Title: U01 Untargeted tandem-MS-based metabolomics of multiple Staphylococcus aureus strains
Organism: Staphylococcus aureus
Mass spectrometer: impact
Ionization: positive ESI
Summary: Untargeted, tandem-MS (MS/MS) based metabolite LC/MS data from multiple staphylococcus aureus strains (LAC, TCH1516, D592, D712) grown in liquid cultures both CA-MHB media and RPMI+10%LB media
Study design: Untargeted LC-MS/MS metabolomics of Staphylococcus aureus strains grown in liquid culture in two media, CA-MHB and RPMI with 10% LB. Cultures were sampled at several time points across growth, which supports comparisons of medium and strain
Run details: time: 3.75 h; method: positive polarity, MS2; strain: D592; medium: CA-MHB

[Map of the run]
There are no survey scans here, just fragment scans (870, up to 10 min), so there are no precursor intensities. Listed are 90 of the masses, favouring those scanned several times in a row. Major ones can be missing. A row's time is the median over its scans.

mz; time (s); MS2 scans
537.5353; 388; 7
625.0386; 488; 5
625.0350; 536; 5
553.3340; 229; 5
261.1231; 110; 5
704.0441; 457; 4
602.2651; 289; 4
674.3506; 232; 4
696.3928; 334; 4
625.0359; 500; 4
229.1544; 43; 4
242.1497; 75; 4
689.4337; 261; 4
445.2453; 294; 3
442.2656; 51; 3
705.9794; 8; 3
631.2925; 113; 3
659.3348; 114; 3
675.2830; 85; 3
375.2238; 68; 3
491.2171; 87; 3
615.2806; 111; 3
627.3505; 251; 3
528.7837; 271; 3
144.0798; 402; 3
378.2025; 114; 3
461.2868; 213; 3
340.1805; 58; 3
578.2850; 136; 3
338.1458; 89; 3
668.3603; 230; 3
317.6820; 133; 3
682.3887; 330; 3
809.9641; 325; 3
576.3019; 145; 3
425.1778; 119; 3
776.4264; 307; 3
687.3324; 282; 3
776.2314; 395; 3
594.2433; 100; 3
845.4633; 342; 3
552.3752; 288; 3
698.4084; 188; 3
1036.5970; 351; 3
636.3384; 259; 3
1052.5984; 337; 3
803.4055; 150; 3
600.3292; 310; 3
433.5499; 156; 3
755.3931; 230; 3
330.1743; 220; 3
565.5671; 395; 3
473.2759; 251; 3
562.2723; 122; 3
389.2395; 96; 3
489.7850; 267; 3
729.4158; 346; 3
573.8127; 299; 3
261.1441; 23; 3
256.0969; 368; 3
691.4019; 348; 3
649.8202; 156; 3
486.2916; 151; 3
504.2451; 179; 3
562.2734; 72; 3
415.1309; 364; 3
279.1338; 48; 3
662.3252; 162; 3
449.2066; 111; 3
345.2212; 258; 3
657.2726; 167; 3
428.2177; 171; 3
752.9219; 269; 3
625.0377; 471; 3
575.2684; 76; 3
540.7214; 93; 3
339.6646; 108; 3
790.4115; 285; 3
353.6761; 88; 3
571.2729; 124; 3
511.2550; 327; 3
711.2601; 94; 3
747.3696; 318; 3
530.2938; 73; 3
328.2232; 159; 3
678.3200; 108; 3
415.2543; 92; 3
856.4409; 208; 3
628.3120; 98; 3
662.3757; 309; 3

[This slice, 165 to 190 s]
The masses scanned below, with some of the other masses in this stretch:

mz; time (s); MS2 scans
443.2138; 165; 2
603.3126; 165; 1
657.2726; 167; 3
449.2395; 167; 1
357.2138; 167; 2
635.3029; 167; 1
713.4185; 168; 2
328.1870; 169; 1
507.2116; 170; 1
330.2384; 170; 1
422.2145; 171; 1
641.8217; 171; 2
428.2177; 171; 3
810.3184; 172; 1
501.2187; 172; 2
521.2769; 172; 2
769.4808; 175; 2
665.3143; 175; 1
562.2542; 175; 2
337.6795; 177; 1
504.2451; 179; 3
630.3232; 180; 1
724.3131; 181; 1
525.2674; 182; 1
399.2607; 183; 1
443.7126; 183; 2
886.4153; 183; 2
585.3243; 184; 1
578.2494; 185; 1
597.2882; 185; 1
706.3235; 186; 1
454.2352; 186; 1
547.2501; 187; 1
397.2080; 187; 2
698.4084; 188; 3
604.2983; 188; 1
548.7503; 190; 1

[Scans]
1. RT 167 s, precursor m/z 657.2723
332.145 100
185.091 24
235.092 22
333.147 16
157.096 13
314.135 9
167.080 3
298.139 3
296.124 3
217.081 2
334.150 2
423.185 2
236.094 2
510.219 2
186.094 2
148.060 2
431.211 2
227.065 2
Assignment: Composition C27H41N6O13+; not identified further. Confidence 0.96. Likely class: Peptidomimetics.
Annotated peaks:
- m/z 157.096 C7H13N2O2+
- m/z 185.091 C8H13N2O3+

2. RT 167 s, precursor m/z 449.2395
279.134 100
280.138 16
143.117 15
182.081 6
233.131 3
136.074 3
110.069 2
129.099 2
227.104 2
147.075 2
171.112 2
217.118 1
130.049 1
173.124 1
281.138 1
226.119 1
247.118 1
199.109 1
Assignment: Likely formula C22H32N4O6 ([M+H]+, ion C22H33N4O6+). Confidence 1.00. Likely class: Polypeptides.
Annotated peaks:
- m/z 143.117 C7H15N2O+
- m/z 182.081 C9H12NO3+
Ranked candidates for C22H32N4O6 [M+H]+:
- 0.17 CCC(C)C(NC(=O)CN)C(=O)N1CCCC1C(=O)NC(Cc1ccc(O)cc1)C(=O)O (in silico)
- 0.03 CC(N)C(=O)NC(C(=O)N1CCCC1C(=O)NC(Cc1ccc(O)cc1)C(=O)O)C(C)C (in silico)
- 0.03 CC(C)CC(NC(=O)CN)C(=O)N1CCCC1C(=O)NC(Cc1ccc(O)cc1)C(=O)O (in silico)
- 0.77 other

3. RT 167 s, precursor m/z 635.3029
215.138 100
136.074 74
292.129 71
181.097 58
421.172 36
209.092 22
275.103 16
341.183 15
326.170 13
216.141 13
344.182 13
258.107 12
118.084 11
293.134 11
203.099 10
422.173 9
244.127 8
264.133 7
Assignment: Likely formula C29H42N6O10 ([M+H]+, ion C29H43N6O10+). Confidence 0.97. Likely class: Carboxylic acids and derivatives.
Annotated peaks:
- m/z 136.074 C8H10NO+
- m/z 181.097 C9H13N2O2+
- m/z 209.092 C10H13N2O3+
- m/z 215.138 C10H19N2O3+
- m/z 244.127 C10H18N3O4+
- m/z 258.107 C10H16N3O5+
- m/z 264.133 C13H18N3O3+
- m/z 326.170 C15H24N3O5+
- m/z 421.172 C19H25N4O7+
Ranked candidates for C29H42N6O10 [M+H]+:
- 0.23 CC(C)C(NC(=O)C1CCCN1C(=O)C(CCC(=O)O)NC(=O)C(CCC(N)=O)NC(=O)C(N)Cc1ccc(O)cc1)C(=O)O (in silico)
- 0.77 other

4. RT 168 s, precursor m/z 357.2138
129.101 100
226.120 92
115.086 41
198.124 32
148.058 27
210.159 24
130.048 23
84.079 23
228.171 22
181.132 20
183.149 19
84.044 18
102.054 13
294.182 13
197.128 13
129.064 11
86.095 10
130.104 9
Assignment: Likely formula C16H28N4O5 ([M+H]+, ion C16H29N4O5+). Confidence 0.90.
Annotated peaks:
- m/z 84.044 C4H6NO+
- m/z 86.095 C5H12N+
- m/z 102.054 C4H8NO2+
- m/z 115.086 C5H11N2O+
- m/z 129.064 C5H9N2O2+
- m/z 129.101 C6H13N2O+
- m/z 181.132 C10H17N2O+
- m/z 183.149 C10H19N2O+
- m/z 197.128 C10H17N2O2+
- m/z 198.124 C9H16N3O2+
- m/z 210.159 C11H20N3O+
- m/z 228.171 C11H22N3O2+
- m/z 294.182 C15H24N3O3+
Ranked candidates for C16H28N4O5 [M+H]+:
- 0.17 Pro-Gln-Ile, CCC(C)C(NC(=O)C(CCC(N)=O)NC(=O)C1CCCN1)C(=O)O
- 0.83 other

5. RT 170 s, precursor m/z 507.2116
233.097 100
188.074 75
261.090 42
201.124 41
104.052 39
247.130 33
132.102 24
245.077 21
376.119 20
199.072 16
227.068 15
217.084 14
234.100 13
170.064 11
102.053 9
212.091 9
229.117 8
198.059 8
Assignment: Likely formula C20H34N4O9S ([M+H]+, ion C20H35N4O9S+). Confidence 0.99. Likely class: Polypeptides.
Annotated peaks:
- m/z 102.053 C4H8NO2+
- m/z 104.052 C4H10NS+
- m/z 132.102 C6H14NO2+
- m/z 188.074 C8H14NO2S+
- m/z 199.072 C5H15N2O4S+
- m/z 201.124 C9H17N2O3+
- m/z 212.091 C10H14NO4+
- m/z 217.084 C13H13O3+
- m/z 229.117 C10H17N2O4+
Ranked candidates for C20H34N4O9S [M+H]+:
- 0.10 CSCCC(N)C(=O)NC(CCC(=O)O)C(=O)NC(CC(=O)O)C(=O)NC(CC(C)C)C(=O)O (in silico)
- 0.05 CCC(C)C(NC(=O)C(CC(=O)O)NC(=O)C(CCC(=O)O)NC(=O)C(N)CCSC)C(=O)O (in silico)
- 0.85 other

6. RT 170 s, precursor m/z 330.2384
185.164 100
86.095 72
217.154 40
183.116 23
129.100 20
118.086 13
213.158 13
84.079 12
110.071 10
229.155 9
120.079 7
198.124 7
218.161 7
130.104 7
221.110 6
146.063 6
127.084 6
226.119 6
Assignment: Likely formula C16H31N3O4 ([M+H]+, ion C16H32N3O4+). Confidence 0.99.
Annotated peaks:
- m/z 86.095 C5H12N+
- m/z 110.071 C5H8N3+
- m/z 118.086 C5H12NO2+
- m/z 129.100 C6H13N2O+
- m/z 183.116 C14H15+
- m/z 185.164 C10H21N2O+
- m/z 213.158 C11H21N2O2+
- m/z 217.154 C10H21N2O3+
- m/z 229.155 C11H21N2O3+
Ranked candidates for C16H31N3O4 [M+H]+:
- 0.19 Ile-Val-Val, CCC(C)C(N)C(=O)NC(C(=O)NC(C(=O)O)C(C)C)C(C)C
- 0.18 Leu-Val-Val, CC(C)CC(N)C(=O)NC(C(=O)NC(C(=O)O)C(C)C)C(C)C
- 0.63 other

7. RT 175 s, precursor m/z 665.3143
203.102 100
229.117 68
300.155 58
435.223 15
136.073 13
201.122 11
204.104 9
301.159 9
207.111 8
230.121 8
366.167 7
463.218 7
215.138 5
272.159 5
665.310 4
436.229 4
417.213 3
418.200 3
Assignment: Likely formula C30H44N6O11 ([M+H]+, ion C30H45N6O11+). Confidence 0.97. Likely class: Polypeptides.
Annotated peaks:
- m/z 201.122 C9H17N2O3+
- m/z 207.111 C11H15N2O2+
- m/z 215.138 C10H19N2O3+
- m/z 272.159 C12H22N3O4+
- m/z 300.155 C13H22N3O5+
- m/z 665.310 C30H45N6O11+ precursor
Ranked candidates for C30H44N6O11 [M+H]+:
- 0.17 CC(C)CC(N)C(=O)NC(CC(=O)O)C(=O)NC(C)C(=O)NC(Cc1ccc(O)cc1)C(=O)N1CCCC1C(=O)NC(CO)C(=O)O (in silico)
- 0.83 other

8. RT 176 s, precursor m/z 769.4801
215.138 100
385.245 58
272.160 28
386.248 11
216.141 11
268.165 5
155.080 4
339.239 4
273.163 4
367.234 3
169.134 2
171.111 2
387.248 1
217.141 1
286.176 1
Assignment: Composition C36H65N8O10+; not identified further. Confidence 0.99. Likely class: Polypeptides.
Annotated peaks:
- m/z 155.080 C7H11N2O2+
- m/z 215.138 C10H19N2O3+
- m/z 268.165 C13H22N3O3+

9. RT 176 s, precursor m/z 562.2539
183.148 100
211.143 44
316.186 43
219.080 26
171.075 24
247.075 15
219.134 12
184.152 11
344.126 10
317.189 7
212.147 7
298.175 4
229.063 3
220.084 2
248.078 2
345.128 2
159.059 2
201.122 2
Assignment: Likely formula C23H39N5O9S ([M+H]+, ion C23H40N5O9S+). Confidence 0.98. Likely class: Polypeptides.
Annotated peaks:
- m/z 171.075 C7H11N2O3+
- m/z 183.148 C10H19N2O+
- m/z 211.143 C11H19N2O2+
- m/z 219.134 C9H19N2O4+
- m/z 316.186 C14H26N3O5+
- m/z 344.126 C14H22N3O5S+
Ranked candidates for C23H39N5O9S [M+H]+:
- 0.11 CCC(C)C(NC(=O)C1CCCN1C(=O)C(CCSC)NC(=O)C(N)CC(=O)O)C(=O)NC(CO)C(=O)O (in silico)
- 0.06 CSCCC(NC(=O)C(N)CC(=O)O)C(=O)N1CCCC1C(=O)NC(CC(C)C)C(=O)NC(CO)C(=O)O (in silico)
- 0.83 other

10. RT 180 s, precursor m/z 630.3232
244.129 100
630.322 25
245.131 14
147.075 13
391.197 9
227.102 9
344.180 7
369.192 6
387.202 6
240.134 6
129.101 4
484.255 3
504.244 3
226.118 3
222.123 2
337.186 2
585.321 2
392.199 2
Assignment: Likely formula C30H43N7O8 ([M+H]+, ion C30H44N7O8+). Confidence 0.99. Likely class: Polypeptides.
Annotated peaks:
- m/z 147.075 C5H11N2O3+
- m/z 240.134 C11H18N3O3+
- m/z 630.322 C30H44N7O8+ precursor
Ranked candidates for C30H43N7O8 [M+H]+:
- 0.23 NCCCCC(NC(=O)C1CCC(=O)N1)C(=O)NC(Cc1ccccc1)C(=O)N1CCCC1C(=O)NC(CCC(N)=O)C(=O)O (in silico)
- 0.77 other

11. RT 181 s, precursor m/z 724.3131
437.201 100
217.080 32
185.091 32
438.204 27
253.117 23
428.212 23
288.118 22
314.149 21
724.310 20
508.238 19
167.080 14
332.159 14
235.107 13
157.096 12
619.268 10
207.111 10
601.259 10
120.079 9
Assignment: Likely formula C31H45N7O13 ([M+H]+, ion C31H46N7O13+). Confidence 0.91. Likely class: Polypeptides.
Annotated peaks:
- m/z 157.096 C7H13N2O2+
- m/z 167.080 C8H11N2O2+
- m/z 185.091 C8H13N2O3+
- m/z 207.111 C11H15N2O2+
- m/z 235.107 C12H15N2O3+
- m/z 314.149 C17H20N3O3+
- m/z 619.268 C28H39N6O10+
- m/z 724.310 C31H46N7O13+ precursor
Ranked candidates for C31H45N7O13 [M+H]+:
- 0.16 CC(NC(=O)C(CCC(=O)O)NC(=O)C(N)CO)C(=O)N1CCCC1C(=O)NC(CO)C(=O)NC(Cc1ccccc1)C(=O)NC(CO)C(=O)O (in silico)
- 0.04 CC(NC(=O)C(CO)NC(=O)C(N)CCC(=O)O)C(=O)N1CCCC1C(=O)NC(CO)C(=O)NC(Cc1ccccc1)C(=O)NC(CO)C(=O)O (in silico)
- 0.80 other

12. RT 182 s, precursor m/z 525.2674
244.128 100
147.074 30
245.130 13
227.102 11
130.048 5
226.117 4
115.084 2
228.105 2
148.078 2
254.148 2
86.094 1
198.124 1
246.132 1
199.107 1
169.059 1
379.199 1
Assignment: Composition C23H37N6O8+; not identified further. Confidence 0.93. Likely class: Polypeptides.
Annotated peaks:
- m/z 244.128 C10H18N3O4+

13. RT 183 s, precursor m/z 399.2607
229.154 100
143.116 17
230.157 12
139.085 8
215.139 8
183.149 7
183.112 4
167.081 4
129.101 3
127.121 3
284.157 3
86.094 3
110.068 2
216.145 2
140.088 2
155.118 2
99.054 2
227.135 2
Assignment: Likely formula C19H34N4O5 ([M+H]+, ion C19H35N4O5+). Confidence 0.99.
Annotated peaks:
- m/z 139.085 C7H11N2O+
- m/z 143.116 C7H15N2O+
- m/z 183.149 C10H19N2O+
- m/z 215.139 C10H19N2O3+
- m/z 229.154 C11H21N2O3+
Ranked candidates for C19H34N4O5 [M+H]+:
- 0.18 CCC(C)C(NC(=O)C1CCCN1C(=O)C(NC(=O)C(C)N)C(C)C)C(=O)O
- 0.82 other

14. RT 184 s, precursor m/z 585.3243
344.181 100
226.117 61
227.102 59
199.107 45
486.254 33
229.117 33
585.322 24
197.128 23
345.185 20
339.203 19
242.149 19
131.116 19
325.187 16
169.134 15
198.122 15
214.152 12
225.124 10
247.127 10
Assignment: Likely formula C26H44N6O9 ([M+H]+, ion C26H45N6O9+). Confidence 0.99.
Annotated peaks:
- m/z 131.116 C6H15N2O+
- m/z 169.134 C9H17N2O+
- m/z 197.128 C10H17N2O2+
- m/z 198.122 C9H16N3O2+
- m/z 199.107 C9H15N2O3+
- m/z 225.124 C11H17N2O3+
- m/z 226.117 C10H16N3O3+
- m/z 242.149 C11H20N3O3+
- m/z 325.187 C15H25N4O4+
- m/z 339.203 C16H27N4O4+
- m/z 486.254 C21H36N5O8+
- m/z 585.322 C26H45N6O9+ precursor

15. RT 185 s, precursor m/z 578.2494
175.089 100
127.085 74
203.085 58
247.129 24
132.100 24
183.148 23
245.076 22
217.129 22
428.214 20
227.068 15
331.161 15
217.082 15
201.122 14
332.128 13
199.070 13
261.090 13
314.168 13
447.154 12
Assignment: Likely formula C23H39N5O10S ([M+H]+, ion C23H40N5O10S+). Confidence 0.98.
Annotated peaks:
- m/z 132.100 C6H14NO2+
- m/z 175.089 C7H15N2OS+
- m/z 183.148 C10H19N2O+
- m/z 199.070 C8H11N2O4+
- m/z 201.122 C9H17N2O3+
- m/z 217.082 C8H13N2O5+
- m/z 217.129 C8H17N4O3+
- m/z 245.076 C9H13N2O6+
- m/z 247.129 C10H19N2O5+

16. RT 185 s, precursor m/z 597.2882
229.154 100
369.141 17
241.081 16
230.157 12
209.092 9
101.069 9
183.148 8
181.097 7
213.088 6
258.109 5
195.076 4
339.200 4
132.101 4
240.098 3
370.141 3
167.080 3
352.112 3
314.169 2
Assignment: Likely formula C26H40N6O10 ([M+H]+, ion C26H41N6O10+). Confidence 0.94.
Annotated peaks:
- m/z 181.097 C9H13N2O2+
- m/z 183.148 C10H19N2O+
- m/z 195.076 C9H11N2O3+
- m/z 209.092 C10H13N2O3+
- m/z 229.154 C11H21N2O3+
- m/z 369.141 C15H21N4O7+
Ranked candidates for C26H40N6O10 [M+H]+:
- 0.11 CCC(C)C(NC(=O)C1CCCN1C(=O)C(CCC(N)=O)NC(=O)C(CCC(=O)O)NC(=O)C1CCC(=O)N1)C(=O)O (in silico)
- 0.03 CC(C)CC(NC(=O)C1CCCN1C(=O)C(CCC(N)=O)NC(=O)C(CCC(=O)O)NC(=O)C1CCC(=O)N1)C(=O)O (in silico)
- 0.86 other

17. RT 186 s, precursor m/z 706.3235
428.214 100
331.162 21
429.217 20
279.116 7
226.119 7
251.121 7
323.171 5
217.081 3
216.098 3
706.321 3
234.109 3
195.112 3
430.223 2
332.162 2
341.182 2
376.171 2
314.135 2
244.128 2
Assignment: Likely formula C32H47N7O9S ([M+H]+, ion C32H48N7O9S+). Confidence 0.99. Likely class: Polypeptides.
Annotated peaks:
- m/z 226.119 C10H16N3O3+
- m/z 706.321 C32H48N7O9S+ precursor
Ranked candidates for C32H47N7O9S [M+H]+:
- 0.21 CSCCC(N)C(=O)NC(Cc1ccccc1)C(=O)N1CCCC1C(=O)N1CCCC1C(=O)NC(CCC(N)=O)C(=O)NC(CO)C(=O)O (in silico)
- 0.79 other

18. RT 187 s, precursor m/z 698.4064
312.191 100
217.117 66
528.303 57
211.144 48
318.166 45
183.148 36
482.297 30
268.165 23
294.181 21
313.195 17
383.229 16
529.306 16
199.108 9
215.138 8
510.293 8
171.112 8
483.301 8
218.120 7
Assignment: Likely formula C32H55N7O10 ([M+H]+, ion C32H56N7O10+). Confidence 0.99. Likely class: Polypeptides.
Annotated peaks:
- m/z 171.112 C8H15N2O2+
- m/z 183.148 C10H19N2O+
- m/z 199.108 C9H15N2O3+
- m/z 211.144 C11H19N2O2+
- m/z 215.138 C10H19N2O3+
- m/z 294.181 C15H24N3O3+

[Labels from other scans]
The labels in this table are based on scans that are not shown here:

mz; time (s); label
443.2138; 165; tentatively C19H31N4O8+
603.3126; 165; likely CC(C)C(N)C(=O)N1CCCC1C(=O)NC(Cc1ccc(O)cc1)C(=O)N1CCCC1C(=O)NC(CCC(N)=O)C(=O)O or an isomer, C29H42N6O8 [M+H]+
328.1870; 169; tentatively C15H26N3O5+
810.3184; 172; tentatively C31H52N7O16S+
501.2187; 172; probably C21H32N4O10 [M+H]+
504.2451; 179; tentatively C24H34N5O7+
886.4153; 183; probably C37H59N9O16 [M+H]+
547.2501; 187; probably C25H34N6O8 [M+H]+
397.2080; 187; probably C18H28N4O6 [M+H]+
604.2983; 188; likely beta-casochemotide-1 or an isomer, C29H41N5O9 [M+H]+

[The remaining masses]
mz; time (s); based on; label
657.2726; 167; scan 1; C27H41N6O13+
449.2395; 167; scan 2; probably C22H32N4O6 [M+H]+
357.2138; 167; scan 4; probably C16H28N4O5 [M+H]+
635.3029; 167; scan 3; probably C29H42N6O10 [M+H]+
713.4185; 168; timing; probably [2M+H]+ of the molecule that gives 357.2138 (C16H28N4O5)
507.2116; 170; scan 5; probably C20H34N4O9S [M+H]+
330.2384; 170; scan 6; probably C16H31N3O4 [M+H]+
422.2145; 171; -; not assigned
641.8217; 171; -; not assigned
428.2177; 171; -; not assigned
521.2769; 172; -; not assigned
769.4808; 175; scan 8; C36H65N8O10+
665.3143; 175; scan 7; probably C30H44N6O11 [M+H]+
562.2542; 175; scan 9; probably C23H39N5O9S [M+H]+
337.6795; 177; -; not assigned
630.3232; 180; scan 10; probably C30H43N7O8 [M+H]+
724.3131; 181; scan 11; probably C31H45N7O13 [M+H]+
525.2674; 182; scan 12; C23H37N6O8+
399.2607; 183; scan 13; probably C19H34N4O5 [M+H]+
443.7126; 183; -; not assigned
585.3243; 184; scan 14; probably C26H44N6O9 [M+H]+
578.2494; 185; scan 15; probably C23H39N5O10S [M+H]+
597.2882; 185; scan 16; probably C26H40N6O10 [M+H]+
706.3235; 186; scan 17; probably C32H47N7O9S [M+H]+
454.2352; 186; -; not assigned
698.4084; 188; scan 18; probably C32H55N7O10 [M+H]+
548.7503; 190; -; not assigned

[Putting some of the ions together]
- At 167 s, 2 masses probably come from one molecule, C16H28N4O5: 357.2138 [M+H]+ and 713.4185 [2M+H]+.